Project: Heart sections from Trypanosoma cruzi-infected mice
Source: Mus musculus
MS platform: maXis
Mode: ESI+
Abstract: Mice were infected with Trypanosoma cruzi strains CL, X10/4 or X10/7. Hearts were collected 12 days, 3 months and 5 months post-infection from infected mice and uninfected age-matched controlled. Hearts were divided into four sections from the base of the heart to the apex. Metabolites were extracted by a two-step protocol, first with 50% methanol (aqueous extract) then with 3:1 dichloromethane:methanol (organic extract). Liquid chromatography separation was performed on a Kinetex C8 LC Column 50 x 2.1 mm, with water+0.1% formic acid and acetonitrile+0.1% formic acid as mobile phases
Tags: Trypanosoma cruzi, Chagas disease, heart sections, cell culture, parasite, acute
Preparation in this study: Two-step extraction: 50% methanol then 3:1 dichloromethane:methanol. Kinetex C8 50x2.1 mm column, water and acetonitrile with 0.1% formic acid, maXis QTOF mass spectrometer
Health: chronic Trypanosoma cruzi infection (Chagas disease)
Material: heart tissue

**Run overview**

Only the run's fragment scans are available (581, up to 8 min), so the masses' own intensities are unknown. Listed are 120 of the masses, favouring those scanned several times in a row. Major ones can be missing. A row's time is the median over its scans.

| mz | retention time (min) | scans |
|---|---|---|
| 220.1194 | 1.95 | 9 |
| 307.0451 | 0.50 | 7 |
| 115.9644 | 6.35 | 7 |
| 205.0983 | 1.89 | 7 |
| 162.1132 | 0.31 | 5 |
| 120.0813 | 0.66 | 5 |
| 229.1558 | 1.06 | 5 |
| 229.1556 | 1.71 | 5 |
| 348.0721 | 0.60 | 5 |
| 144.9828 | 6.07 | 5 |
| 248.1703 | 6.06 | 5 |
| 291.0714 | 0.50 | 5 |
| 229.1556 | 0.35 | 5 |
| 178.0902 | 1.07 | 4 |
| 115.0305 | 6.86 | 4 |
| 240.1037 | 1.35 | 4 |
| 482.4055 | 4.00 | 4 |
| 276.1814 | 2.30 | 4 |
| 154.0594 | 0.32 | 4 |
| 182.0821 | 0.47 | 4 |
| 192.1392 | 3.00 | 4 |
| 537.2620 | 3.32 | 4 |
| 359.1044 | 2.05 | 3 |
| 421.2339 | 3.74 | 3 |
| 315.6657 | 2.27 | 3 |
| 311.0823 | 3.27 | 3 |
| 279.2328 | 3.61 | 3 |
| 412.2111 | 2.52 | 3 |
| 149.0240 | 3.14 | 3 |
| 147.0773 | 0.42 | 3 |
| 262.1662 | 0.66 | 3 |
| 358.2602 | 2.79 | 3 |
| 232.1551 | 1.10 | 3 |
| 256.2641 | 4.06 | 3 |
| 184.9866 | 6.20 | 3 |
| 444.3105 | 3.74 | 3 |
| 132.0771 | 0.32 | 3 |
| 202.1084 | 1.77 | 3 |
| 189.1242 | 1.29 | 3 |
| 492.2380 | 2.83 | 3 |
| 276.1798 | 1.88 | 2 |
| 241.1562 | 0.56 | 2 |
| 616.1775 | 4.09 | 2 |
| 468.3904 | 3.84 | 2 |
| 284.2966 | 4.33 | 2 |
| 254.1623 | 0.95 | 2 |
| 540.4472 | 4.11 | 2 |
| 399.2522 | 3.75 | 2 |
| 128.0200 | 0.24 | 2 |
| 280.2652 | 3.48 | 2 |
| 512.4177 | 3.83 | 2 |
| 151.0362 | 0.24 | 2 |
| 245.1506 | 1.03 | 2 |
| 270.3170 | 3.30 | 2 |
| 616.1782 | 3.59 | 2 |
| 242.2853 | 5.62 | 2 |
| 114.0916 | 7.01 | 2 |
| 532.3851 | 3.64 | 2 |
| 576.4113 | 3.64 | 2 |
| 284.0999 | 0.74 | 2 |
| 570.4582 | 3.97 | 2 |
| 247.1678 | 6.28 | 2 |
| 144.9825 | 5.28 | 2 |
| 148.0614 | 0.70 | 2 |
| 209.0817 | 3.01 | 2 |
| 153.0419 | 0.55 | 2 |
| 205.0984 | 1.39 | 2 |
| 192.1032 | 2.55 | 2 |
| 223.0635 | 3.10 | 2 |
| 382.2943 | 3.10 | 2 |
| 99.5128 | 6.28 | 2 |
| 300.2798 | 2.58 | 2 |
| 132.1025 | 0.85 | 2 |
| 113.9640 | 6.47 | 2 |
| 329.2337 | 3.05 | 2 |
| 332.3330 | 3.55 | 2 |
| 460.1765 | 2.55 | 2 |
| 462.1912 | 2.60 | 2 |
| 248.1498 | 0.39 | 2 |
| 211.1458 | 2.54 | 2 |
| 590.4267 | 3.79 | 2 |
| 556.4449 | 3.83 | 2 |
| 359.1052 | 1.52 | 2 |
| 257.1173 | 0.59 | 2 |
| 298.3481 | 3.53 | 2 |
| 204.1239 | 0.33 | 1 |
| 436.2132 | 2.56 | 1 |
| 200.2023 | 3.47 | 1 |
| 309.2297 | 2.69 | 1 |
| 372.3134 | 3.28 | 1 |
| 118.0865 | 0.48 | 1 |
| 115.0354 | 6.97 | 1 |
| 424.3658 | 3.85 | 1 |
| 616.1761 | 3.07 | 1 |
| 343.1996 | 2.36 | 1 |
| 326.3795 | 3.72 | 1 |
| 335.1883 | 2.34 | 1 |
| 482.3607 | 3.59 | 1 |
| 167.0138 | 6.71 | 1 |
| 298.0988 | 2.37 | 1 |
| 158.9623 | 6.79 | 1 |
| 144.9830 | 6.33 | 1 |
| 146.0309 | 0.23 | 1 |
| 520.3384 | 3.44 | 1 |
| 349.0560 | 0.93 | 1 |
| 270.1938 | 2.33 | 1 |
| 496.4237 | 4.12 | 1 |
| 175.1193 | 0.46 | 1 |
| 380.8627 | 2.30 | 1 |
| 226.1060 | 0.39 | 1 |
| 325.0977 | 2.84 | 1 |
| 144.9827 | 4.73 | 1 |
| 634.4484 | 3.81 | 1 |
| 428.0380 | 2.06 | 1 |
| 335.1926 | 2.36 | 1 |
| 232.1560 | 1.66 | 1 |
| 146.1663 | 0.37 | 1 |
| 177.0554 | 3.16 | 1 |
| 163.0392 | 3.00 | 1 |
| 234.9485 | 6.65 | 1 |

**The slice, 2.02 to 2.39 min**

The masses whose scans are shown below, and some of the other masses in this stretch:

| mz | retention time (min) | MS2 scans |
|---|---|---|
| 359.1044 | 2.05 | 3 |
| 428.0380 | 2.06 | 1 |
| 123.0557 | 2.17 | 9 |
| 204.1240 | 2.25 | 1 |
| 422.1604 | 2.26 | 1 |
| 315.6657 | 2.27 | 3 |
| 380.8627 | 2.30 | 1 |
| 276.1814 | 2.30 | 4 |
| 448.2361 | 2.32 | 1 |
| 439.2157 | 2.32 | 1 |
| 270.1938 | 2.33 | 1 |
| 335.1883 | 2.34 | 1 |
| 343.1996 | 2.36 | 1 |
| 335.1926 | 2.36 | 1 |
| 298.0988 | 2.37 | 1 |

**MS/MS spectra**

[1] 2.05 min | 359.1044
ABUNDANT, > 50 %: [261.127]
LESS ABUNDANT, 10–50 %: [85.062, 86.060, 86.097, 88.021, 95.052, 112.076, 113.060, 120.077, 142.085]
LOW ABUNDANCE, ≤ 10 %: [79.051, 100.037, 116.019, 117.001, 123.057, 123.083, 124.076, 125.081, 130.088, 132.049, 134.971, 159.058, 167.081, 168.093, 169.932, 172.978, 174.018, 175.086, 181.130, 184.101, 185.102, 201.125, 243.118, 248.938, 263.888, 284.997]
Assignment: C11H24N2O7PS+; most likely C11H23N2O7PS as [M+H]+. No structure assigned. Class: Organic phosphoric acids and derivatives.
Ranked candidates for C11H23N2O7PS [M+H]+:
  46% Phosphopantetheine, CC(C)(COP(=O)(O)O)C(O)C(=O)NCCC(=O)NCCS
  6% 4'-Phosphopantetheine, CC(C)(COO[PH](=O)O)C(O)C(=O)NCCC(=O)NCCS
  4% CC(C)(CO)C(OP(=O)(O)O)C(=O)NCCC(=O)NCCS
  4% CC(CO)(COO[PH](=O)O)CC(=O)NCCC(=O)NCCS (in silico)
  40% none of these
Annotated peaks:
  261.127 C11H21N2O3S+ loss of H3PO4
  201.125 C9H17N2O3+
  175.086 C10H11N2O+
  169.932 CHNO5PS+
  167.081 C8H11N2O2+
  142.085 C7H12NO2+
  132.049 C5H10NOS+
  130.088 C6H12NO2+
  124.076 C7H10NO+
  117.001 C4H5O2S+
  113.060 C6H9O2+
  112.076 C6H10NO+
  88.021 C3H6NS+
  86.097 C5H12N+
  86.060 C4H8NO+

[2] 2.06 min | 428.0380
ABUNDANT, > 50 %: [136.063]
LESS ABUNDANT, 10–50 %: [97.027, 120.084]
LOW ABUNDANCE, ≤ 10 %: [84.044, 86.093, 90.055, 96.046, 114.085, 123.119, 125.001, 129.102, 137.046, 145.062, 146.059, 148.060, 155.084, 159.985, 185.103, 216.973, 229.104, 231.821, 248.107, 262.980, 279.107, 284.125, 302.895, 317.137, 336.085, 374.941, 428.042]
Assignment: [M+H]+ of C10H15N5O10P2: Adenosine 3',5'-diphosphate, Nc1ncnc2c1ncn2C1OC(COP(=O)(O)O)C(OP(=O)(O)O)C1O, or an isomer much like it. Class: Purine nucleotides.
Ranked candidates for C10H15N5O10P2 [M+H]+:
  48% Adenosine 3',5'-diphosphate, Nc1ncnc2c1ncn2C1OC(COP(=O)(O)O)C(OP(=O)(O)O)C1O
  11% Adenosine 5'-diphosphate, Nc1ncnc2c1ncn2C1OC(COP(=O)(O)OP(=O)(O)O)C(O)C1O
  5% adenosine-2'-5'-diphosphate, Nc1ncnc2c1ncn2C1OC(COP(=O)(O)O)C(O)C1OP(=O)(O)O
  5% Nc1ncnc2c1ncn2C1OC(COP(=O)(O)O)C(O)(P(=O)(O)O)C1O
  31% none of these
Annotated peaks:
  428.042 C10H16N5O10P2+ precursor
  185.103 C7H13N4O2+
  145.062 C5H9N2O3+
  129.102 C6H13N2O+
  96.046 C5H6NO+
  90.055 C3H8NO2+
  84.044 C4H6NO+

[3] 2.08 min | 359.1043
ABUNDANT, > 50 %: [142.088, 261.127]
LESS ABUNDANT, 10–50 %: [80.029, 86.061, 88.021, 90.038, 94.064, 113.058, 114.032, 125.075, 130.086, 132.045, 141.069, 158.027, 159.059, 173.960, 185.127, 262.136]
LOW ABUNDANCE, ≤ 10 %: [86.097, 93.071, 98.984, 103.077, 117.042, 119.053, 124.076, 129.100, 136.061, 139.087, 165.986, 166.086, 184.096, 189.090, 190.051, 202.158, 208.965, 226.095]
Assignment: Tentatively Phosphopantetheine, CC(C)(COP(=O)(O)O)C(O)C(=O)NCCC(=O)NCCS (C11H23N2O7PS, [M+H]+).
Ranked candidates for C11H23N2O7PS [M+H]+:
  68% Phosphopantetheine, CC(C)(COP(=O)(O)O)C(O)C(=O)NCCC(=O)NCCS
  11% 4'-Phosphopantetheine, CC(C)(COO[PH](=O)O)C(O)C(=O)NCCC(=O)NCCS
  3% CC(C)(CO)C(OP(=O)(O)O)C(=O)NCCC(=O)NCCS
  18% none of these
Annotated peaks:
  261.127 C11H21N2O3S+ loss of H3PO4
  190.051 C10H8NO3+
  185.127 C9H17N2O2+
  184.096 C9H14NO3+
  173.960 C4HNO5P+
  166.086 C9H12NO2+
  159.059 C6H11N2OS+
  158.027 C6H8NO2S+
  142.088 C7H12NO2+
  136.061 C4H10NO4+
  132.045 C8H6NO+
  130.086 C6H12NO2+
  124.076 C7H10NO+
  119.053 C5H11OS+
  114.032 CH9NO3P+
  98.984 H4O4P+
  94.064 C6H8N+
  93.071 C7H9+
  90.038 C3H8NS+
  88.021 C3H6NS+
  86.097 C5H12N+
  86.061 C4H8NO+

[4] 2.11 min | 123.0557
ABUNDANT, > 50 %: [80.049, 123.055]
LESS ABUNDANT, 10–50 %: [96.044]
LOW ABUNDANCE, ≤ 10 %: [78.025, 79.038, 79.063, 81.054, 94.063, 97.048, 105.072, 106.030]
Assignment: [M+H]+ of C6H6N2O, probably Nicotinamide, NC(=O)c1cccnc1. Class: Pyridines and derivatives.
Ranked candidates for C6H6N2O [M+H]+:
  88% Nicotinamide, NC(=O)c1cccnc1
  12% none of these
Annotated peaks:
  123.055 C6H7N2O+ precursor
  106.030 C6H4NO+ loss of NH3
  96.044 C5H6NO+ loss of HCN
  80.049 C5H6N+ loss of HNCO

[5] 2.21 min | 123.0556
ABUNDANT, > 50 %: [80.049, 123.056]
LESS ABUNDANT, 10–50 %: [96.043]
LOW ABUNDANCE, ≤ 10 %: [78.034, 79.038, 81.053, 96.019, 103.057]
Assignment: [M+H]+ of C6H6N2O, probably Nicotinamide, NC(=O)c1cccnc1.
Ranked candidates for C6H6N2O [M+H]+:
  89% Nicotinamide, NC(=O)c1cccnc1
  11% none of these
Annotated peaks:
  123.056 C6H7N2O+ precursor
  96.043 C5H6NO+ loss of HCN
  80.049 C5H6N+ loss of HNCO

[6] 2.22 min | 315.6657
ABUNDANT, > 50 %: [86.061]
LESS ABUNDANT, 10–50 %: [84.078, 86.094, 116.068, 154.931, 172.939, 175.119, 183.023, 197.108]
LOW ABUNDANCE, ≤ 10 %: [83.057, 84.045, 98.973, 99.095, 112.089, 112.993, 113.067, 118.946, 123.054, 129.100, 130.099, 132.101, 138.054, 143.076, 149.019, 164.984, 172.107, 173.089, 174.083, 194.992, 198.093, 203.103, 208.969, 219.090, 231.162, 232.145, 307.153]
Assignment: Low-mass fragments fit 86.061 C4H8NO+, 84.045 C4H6NO+.

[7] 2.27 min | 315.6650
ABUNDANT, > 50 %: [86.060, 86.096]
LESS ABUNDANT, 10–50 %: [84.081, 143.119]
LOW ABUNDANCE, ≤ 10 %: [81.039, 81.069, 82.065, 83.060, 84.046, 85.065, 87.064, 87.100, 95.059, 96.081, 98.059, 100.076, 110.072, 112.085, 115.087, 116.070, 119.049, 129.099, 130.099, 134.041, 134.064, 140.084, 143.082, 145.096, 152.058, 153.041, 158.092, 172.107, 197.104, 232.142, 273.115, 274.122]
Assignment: Low-mass fragments fit 115.087 C5H11N2O+, 86.096 C5H12N+, 86.060 C4H8NO+, 84.081 C5H10N+. Commonly read as 86.096 (leucine or isoleucine immonium), 84.081 (lysine or pipecolate immonium), though other structures fit.

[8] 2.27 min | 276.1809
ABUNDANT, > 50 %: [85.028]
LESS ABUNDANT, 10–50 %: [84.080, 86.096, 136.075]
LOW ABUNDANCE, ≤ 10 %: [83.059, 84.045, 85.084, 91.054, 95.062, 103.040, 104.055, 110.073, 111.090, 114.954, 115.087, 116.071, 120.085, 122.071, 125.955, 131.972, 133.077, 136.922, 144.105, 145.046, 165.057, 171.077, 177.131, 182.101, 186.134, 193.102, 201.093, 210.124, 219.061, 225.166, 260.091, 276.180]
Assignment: Likely the lipid CAR 6:0;O (C13H25NO5, [M+H]+). This scan alone may not settle the call.
Annotated peaks:
  276.180 C13H26NO5+ precursor
  136.075 C8H10NO+
  91.054 C7H7+
  86.096 C5H12N+
  85.028 C4H5O2+
  84.080 C5H10N+
  84.045 C4H6NO+

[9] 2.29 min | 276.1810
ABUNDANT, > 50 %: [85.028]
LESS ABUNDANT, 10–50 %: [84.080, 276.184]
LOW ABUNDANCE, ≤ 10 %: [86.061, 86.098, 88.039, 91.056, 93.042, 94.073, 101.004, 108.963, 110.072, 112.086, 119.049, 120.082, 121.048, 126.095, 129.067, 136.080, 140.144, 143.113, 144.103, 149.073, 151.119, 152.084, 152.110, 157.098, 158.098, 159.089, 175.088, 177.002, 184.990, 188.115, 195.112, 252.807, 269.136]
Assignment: [M+H]+ of CAR 6:0;O, C13H25NO5 (rule-based lipid annotation). Only the carbons, unsaturation and extra oxygens of the chain are known.
Annotated peaks:
  276.184 C13H26NO5+ precursor
  120.082 C8H10N+
  86.098 C5H12N+
  85.028 C4H5O2+
  84.080 C5H10N+

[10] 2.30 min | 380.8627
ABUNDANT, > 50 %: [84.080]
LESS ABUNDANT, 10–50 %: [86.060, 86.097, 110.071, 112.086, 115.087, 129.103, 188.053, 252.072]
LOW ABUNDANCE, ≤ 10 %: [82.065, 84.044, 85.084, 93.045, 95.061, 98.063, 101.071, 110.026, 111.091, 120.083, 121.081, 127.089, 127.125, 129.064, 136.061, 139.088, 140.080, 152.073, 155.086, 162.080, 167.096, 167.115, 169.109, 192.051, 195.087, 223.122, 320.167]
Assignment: Low-mass fragments fit 139.088 C7H11N2O+, 115.087 C5H11N2O+, 101.071 C4H9N2O+, 95.061 C5H7N2+, 86.097 C5H12N+, 86.060 C4H8NO+, 84.080 C5H10N+. Commonly read as 86.097 (leucine or isoleucine immonium), 84.080 (lysine or pipecolate immonium), though other structures fit.

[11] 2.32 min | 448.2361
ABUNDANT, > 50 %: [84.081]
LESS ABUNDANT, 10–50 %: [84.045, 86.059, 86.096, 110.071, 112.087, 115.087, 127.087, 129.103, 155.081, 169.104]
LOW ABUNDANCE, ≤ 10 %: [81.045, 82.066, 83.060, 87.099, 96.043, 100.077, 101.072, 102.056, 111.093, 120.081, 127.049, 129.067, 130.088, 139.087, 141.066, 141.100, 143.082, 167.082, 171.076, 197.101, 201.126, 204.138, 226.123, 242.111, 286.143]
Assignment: Low-mass fragments fit 130.088 C6H12NO2+, 120.081 C8H10N+, 115.087 C5H11N2O+, 111.093 C6H11N2+, 102.056 C4H8NO2+, 101.072 C4H9N2O+, 86.096 C5H12N+, 86.059 C4H8NO+, 84.081 C5H10N+, 84.045 C4H6NO+, 82.066 C5H8N+. Commonly read as 86.096 (leucine or isoleucine immonium), 84.081 (lysine or pipecolate immonium), 84.045 (glutamate or glutamine fragment), though other structures fit.

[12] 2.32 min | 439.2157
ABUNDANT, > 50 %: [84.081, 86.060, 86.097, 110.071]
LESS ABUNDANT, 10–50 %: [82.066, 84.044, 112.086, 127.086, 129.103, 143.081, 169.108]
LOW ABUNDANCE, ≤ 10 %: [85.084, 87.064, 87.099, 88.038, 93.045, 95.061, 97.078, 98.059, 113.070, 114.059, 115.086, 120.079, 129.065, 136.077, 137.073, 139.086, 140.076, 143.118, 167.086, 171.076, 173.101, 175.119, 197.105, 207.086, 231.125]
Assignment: Low-mass fragments fit 115.086 C5H11N2O+, 97.078 C5H9N2+, 95.061 C5H7N2+, 88.038 C3H6NO2+, 86.097 C5H12N+, 86.060 C4H8NO+, 84.081 C5H10N+, 82.066 C5H8N+. Commonly read as 86.097 (leucine or isoleucine immonium), 84.081 (lysine or pipecolate immonium), though other structures fit.

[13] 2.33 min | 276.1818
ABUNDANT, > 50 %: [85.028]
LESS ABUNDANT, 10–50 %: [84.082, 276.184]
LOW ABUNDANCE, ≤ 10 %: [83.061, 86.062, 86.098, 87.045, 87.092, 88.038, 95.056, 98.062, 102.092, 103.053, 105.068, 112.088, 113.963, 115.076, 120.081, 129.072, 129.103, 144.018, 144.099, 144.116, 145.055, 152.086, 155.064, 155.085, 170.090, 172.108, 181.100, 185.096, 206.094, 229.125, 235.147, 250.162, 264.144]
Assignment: Tentatively the lipid CAR 6:0;O (C13H25NO5, [M+H]+).
Annotated peaks:
  276.184 C13H26NO5+ precursor
  120.081 C8H10N+
  115.076 C6H11O2+
  103.053 C8H7+
  98.062 C5H8NO+
  86.098 C5H12N+
  85.028 C4H5O2+
  84.082 C5H10N+

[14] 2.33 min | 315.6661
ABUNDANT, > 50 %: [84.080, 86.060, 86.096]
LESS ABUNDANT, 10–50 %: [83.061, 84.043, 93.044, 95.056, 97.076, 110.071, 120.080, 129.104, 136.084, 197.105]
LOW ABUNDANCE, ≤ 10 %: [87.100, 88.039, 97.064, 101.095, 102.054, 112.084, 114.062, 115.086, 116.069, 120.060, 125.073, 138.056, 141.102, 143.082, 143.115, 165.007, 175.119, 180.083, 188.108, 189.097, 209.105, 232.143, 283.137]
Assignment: Low-mass fragments fit 115.086 C5H11N2O+, 102.054 C4H8NO2+, 88.039 C3H6NO2+, 86.096 C5H12N+, 86.060 C4H8NO+, 84.080 C5H10N+, 83.061 C4H7N2+. Commonly read as 86.096 (leucine or isoleucine immonium), 84.080 (lysine or pipecolate immonium), though other structures fit.

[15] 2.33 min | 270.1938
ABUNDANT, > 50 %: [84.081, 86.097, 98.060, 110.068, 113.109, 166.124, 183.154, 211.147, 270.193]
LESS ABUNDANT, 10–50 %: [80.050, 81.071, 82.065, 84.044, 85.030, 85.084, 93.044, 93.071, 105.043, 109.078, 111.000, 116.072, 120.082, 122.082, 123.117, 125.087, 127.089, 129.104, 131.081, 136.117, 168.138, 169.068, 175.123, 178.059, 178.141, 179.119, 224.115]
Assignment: Low-mass fragments fit 131.081 C5H11N2O2+, 113.109 C6H13N2+, 109.078 C6H9N2+, 93.071 C7H9+, 86.097 C5H12N+, 84.081 C5H10N+, 82.065 C5H8N+, 81.071 C6H9+, 80.050 C5H6N+. Commonly read as 86.097 (leucine or isoleucine immonium), 84.081 (lysine or pipecolate immonium), though other structures fit.

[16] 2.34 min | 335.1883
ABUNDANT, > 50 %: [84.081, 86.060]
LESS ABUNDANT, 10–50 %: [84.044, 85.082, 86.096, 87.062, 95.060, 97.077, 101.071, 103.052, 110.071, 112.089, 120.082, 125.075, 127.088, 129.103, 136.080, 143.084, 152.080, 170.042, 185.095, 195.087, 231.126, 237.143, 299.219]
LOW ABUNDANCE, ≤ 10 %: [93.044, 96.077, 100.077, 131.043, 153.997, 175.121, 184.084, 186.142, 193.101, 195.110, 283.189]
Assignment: Low-mass fragments fit 127.088 C6H11N2O+, 101.071 C4H9N2O+, 97.077 C5H9N2+, 86.096 C5H12N+, 86.060 C4H8NO+, 84.081 C5H10N+. Commonly read as 86.096 (leucine or isoleucine immonium), 84.081 (lysine or pipecolate immonium), though other structures fit.

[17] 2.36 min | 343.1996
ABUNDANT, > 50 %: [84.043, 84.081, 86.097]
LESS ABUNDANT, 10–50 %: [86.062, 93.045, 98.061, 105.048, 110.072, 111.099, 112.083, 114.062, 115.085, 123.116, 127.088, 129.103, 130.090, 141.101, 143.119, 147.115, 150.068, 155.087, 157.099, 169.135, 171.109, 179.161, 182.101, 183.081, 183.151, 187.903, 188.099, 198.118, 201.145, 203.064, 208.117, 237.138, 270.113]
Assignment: Low-mass fragments fit 169.135 C9H17N2O+, 115.085 C5H11N2O+, 86.097 C5H12N+, 84.081 C5H10N+. Commonly read as 86.097 (leucine or isoleucine immonium), 84.081 (lysine or pipecolate immonium), though other structures fit.

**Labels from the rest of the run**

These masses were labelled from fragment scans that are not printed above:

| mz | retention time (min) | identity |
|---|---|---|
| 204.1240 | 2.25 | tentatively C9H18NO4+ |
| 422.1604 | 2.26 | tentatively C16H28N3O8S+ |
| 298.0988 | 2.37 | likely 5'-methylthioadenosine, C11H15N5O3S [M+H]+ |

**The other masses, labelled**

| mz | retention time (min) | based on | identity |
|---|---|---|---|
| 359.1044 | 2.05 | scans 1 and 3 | tentatively Phosphopantetheine, C11H23N2O7PS [M+H]+ |
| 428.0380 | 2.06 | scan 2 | Adenosine 3',5'-diphosphate or an isomer, C10H15N5O10P2 [M+H]+ |
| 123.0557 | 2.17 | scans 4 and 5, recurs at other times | likely Nicotinamide, C6H6N2O [M+H]+ (perhaps background, or a peak's tail) |
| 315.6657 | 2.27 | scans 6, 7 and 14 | unassigned |
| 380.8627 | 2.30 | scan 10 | unassigned |
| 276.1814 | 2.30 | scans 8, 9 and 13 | likely CAR 6:0;O, C13H25NO5 [M+H]+ |
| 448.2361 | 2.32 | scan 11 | unassigned |
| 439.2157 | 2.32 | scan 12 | unassigned |
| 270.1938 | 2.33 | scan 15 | unassigned |
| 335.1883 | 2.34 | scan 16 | unassigned |
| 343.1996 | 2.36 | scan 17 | unassigned |
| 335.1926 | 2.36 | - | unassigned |